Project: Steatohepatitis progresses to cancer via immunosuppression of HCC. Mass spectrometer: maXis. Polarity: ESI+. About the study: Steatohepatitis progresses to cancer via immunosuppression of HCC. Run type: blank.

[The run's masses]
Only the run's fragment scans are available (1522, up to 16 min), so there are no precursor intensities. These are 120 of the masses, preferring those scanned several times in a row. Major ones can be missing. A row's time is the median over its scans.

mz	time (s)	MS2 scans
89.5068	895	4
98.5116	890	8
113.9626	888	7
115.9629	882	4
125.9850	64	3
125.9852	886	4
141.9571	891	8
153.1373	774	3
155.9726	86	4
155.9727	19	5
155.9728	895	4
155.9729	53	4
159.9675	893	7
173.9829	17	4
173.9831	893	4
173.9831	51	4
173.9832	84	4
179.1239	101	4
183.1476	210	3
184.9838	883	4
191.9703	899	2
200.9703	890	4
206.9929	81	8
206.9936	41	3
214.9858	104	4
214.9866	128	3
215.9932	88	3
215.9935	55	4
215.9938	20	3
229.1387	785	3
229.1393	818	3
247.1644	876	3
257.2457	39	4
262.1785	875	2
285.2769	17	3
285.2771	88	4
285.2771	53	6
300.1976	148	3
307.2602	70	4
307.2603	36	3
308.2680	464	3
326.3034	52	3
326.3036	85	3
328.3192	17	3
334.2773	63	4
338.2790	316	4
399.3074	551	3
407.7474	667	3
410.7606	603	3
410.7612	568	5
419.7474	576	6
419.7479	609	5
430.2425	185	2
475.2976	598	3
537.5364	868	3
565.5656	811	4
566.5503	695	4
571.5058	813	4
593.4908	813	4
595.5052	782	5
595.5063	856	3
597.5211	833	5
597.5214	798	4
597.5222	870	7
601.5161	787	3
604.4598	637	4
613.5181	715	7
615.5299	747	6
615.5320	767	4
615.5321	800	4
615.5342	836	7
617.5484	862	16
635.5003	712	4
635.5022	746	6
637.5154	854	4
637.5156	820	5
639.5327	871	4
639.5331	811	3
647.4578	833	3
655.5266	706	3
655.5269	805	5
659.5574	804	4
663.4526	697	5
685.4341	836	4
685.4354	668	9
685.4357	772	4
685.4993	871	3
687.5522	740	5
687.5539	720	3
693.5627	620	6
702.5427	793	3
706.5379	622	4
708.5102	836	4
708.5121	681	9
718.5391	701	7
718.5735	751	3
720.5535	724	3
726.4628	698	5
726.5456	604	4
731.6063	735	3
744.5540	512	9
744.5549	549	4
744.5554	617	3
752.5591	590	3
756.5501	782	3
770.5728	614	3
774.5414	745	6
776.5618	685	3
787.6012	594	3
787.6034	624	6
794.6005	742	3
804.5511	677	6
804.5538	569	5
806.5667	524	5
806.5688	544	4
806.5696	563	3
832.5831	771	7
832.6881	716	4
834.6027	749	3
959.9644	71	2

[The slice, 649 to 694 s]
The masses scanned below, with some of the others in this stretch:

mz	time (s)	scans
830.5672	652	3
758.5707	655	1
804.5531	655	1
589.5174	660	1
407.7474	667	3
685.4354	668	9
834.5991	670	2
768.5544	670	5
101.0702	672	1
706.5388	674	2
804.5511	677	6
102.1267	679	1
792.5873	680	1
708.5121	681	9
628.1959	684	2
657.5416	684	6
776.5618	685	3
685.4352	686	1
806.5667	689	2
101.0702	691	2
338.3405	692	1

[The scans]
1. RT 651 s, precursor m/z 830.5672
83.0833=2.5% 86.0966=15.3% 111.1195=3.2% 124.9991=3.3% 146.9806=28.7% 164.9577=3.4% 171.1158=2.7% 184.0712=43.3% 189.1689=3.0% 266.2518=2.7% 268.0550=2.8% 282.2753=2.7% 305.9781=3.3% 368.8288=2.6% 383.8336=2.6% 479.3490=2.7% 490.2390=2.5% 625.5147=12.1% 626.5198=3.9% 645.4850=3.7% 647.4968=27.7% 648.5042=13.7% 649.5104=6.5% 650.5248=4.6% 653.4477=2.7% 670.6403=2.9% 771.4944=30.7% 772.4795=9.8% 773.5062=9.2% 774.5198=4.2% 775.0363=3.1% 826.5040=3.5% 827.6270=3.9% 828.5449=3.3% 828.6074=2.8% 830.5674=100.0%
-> Composition C46H82NNaO8P+; not identified further. (p = 0.94) Likely class: Glycerophospholipids.

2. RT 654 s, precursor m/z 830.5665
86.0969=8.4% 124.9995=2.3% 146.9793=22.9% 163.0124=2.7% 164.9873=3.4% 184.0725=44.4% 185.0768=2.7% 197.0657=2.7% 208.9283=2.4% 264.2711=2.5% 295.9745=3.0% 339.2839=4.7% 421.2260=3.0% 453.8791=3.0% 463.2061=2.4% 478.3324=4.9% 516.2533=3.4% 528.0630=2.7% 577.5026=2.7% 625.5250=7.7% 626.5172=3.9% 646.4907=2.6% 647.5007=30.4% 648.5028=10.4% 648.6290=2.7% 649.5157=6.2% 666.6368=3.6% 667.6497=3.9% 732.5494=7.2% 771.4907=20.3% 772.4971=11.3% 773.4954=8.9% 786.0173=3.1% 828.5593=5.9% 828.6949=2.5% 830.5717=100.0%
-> Composition C46H82NNaO8P+; not identified further. (p = 0.94) Likely class: Glycerophospholipids.

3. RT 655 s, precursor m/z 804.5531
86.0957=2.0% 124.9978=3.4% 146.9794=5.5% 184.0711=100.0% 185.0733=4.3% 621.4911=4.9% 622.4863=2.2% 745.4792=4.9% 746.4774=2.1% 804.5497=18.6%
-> [M+H]+ of PC 38:7, C46H78NO8P. (p = 0.94)

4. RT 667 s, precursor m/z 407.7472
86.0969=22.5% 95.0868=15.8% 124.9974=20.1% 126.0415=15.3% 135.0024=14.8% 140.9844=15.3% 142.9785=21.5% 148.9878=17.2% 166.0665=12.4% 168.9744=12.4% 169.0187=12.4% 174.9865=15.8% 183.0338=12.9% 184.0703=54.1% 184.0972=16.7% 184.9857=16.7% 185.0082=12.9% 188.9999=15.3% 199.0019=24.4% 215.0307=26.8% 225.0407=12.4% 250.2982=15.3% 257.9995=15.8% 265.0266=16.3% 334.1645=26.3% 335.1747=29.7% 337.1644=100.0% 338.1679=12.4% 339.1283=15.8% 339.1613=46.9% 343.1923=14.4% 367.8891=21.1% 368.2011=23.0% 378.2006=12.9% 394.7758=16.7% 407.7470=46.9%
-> Fragments with one fitting formula: 95.0868 C7H11+, 86.0969 C5H12N+.

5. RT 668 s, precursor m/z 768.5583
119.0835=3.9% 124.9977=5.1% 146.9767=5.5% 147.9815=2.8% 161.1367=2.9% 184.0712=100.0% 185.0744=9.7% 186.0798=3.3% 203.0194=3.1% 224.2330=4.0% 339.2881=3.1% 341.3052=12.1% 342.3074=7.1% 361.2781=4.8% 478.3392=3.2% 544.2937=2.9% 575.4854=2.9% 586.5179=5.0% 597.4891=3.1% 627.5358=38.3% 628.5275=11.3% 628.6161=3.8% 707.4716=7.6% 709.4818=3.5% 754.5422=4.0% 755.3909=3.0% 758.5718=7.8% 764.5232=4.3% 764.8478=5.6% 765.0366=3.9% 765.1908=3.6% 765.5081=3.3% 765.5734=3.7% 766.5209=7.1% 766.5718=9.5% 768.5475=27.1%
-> Composition C43H79NO8P+; not identified further. (p = 0.93) Likely class: Glycerophospholipids.

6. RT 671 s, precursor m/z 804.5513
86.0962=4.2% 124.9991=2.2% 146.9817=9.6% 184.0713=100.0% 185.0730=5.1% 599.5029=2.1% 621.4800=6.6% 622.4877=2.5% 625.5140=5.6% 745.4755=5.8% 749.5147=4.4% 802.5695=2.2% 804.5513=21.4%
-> Composition C44H80NNaO8P+; not identified further. (p = 0.98) Likely class: Glycerophospholipids.

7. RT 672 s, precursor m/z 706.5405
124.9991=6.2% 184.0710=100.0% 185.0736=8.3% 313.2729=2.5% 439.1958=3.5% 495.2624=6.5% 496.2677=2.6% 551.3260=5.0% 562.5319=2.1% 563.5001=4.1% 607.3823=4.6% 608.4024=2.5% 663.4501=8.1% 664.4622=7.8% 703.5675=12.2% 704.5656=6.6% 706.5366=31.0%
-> Lipid: PC 30:0 (C38H76NO8P, [M+H]+).

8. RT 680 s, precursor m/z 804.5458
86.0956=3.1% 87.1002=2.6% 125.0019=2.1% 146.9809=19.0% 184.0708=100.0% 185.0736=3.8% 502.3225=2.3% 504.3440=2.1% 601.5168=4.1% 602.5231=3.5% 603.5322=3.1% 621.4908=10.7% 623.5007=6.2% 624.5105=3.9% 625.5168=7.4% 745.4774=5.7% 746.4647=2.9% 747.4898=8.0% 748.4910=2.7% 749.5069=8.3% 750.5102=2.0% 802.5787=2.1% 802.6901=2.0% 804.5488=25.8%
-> Composition C46H79NO8P+; not identified further. (p = 0.94) Likely class: Glycerophospholipids.

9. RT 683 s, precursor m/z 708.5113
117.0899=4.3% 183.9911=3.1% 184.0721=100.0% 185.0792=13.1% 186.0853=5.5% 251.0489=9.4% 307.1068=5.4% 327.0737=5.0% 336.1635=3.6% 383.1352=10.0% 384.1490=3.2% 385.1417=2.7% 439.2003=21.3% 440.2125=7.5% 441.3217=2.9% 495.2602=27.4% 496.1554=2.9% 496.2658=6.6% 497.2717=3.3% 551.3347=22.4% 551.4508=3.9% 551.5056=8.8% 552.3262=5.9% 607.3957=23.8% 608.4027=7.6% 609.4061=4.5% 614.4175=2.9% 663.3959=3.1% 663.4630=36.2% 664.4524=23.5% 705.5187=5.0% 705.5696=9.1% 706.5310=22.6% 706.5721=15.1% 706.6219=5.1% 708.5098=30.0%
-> Tentative composition C37H75NO9P+. A better scan would help confirm this. (p = 0.64).
Candidates for C37H75NO9P [M]+, with the chance of each:
CCCCCCCCCCCCCCCC(=O)OCC(COP(=O)(O)OCC[N+](C)(C)C)OC(=O)CCCCCCCCCCCOC, p=0.11
none of these, p=0.89

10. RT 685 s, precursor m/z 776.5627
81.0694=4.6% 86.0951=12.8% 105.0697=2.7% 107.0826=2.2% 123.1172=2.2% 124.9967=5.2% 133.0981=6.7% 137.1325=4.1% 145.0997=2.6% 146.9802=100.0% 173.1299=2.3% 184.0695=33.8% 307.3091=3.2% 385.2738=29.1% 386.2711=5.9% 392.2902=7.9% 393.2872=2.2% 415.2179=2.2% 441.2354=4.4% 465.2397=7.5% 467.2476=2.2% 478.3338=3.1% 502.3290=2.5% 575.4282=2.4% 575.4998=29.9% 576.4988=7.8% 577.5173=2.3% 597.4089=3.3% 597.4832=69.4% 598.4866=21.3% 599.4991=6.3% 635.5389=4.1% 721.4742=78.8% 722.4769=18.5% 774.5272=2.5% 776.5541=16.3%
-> Tentative composition C45H79NO7P+.

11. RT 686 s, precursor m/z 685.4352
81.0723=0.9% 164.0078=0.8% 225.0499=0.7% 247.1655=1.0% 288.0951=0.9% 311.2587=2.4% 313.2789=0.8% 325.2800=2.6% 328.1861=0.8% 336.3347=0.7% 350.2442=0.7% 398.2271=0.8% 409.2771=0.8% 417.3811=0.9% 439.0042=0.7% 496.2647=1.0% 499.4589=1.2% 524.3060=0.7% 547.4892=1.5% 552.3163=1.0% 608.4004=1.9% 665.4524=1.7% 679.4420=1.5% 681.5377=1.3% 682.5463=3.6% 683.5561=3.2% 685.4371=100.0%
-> Composition C42H63NaO4P+; not identified further. This ion alone may not settle the call.

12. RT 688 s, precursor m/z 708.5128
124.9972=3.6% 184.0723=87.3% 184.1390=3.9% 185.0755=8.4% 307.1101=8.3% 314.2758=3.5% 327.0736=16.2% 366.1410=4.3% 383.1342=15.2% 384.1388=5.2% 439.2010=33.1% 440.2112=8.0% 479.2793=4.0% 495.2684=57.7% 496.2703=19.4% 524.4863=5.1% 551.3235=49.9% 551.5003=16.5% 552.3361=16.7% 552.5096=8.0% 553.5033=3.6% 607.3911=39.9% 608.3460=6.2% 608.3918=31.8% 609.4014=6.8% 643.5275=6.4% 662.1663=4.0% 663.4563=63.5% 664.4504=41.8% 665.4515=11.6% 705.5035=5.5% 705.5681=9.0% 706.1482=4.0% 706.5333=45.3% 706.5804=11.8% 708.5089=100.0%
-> Tentative composition C37H75NO9P+. A better scan would help confirm this. (p = 0.61).
Candidates for C37H75NO9P [M]+, with the chance of each:
CCCCCCCCCCCCCCCC(=O)OCC(COP(=O)(O)OCC[N+](C)(C)C)OC(=O)CCCCCCCCCCCOC, p=0.11
none of these, p=0.89

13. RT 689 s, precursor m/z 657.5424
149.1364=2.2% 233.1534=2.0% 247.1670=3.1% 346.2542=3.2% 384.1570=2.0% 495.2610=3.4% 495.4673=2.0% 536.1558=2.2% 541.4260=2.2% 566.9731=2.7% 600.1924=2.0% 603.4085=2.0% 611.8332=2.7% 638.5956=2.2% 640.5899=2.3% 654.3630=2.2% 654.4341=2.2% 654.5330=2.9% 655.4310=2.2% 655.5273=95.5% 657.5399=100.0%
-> Tentative composition C40H74NaO5+. A better scan would help confirm this.

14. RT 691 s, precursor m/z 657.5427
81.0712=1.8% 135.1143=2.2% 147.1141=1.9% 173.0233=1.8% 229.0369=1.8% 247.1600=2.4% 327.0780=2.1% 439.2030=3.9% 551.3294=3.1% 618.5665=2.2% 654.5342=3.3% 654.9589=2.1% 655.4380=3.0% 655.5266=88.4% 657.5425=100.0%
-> Tentative composition C40H74NaO5+. A better scan would help confirm this.

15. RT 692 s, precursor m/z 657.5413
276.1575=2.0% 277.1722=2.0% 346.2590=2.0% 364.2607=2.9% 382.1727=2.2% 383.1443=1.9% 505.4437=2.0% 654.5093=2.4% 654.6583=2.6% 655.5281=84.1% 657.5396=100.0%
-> Tentative composition C40H74NaO5+. A better scan would help confirm this.

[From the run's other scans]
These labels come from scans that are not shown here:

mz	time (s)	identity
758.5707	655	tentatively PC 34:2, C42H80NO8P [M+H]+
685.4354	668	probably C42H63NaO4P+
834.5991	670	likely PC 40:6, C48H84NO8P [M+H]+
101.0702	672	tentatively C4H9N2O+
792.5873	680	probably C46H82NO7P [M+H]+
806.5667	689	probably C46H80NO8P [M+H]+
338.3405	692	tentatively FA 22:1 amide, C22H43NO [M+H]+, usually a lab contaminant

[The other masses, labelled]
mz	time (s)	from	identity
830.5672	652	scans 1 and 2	C46H82NNaO8P+
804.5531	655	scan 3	PC 38:7, C46H78NO8P [M+H]+
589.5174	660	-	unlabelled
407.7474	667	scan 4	unlabelled
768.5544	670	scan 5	C43H79NO8P+
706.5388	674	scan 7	PC 30:0, C38H76NO8P [M+H]+
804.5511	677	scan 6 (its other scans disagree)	C44H80NNaO8P+
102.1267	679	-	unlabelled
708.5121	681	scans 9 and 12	tentatively C37H75NO9P+
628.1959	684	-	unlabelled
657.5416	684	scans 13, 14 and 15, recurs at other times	tentatively C40H74NaO5+ (perhaps background, or a peak's tail)
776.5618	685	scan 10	tentatively C45H79NO7P+
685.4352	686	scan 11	probably C42H63NaO4P+
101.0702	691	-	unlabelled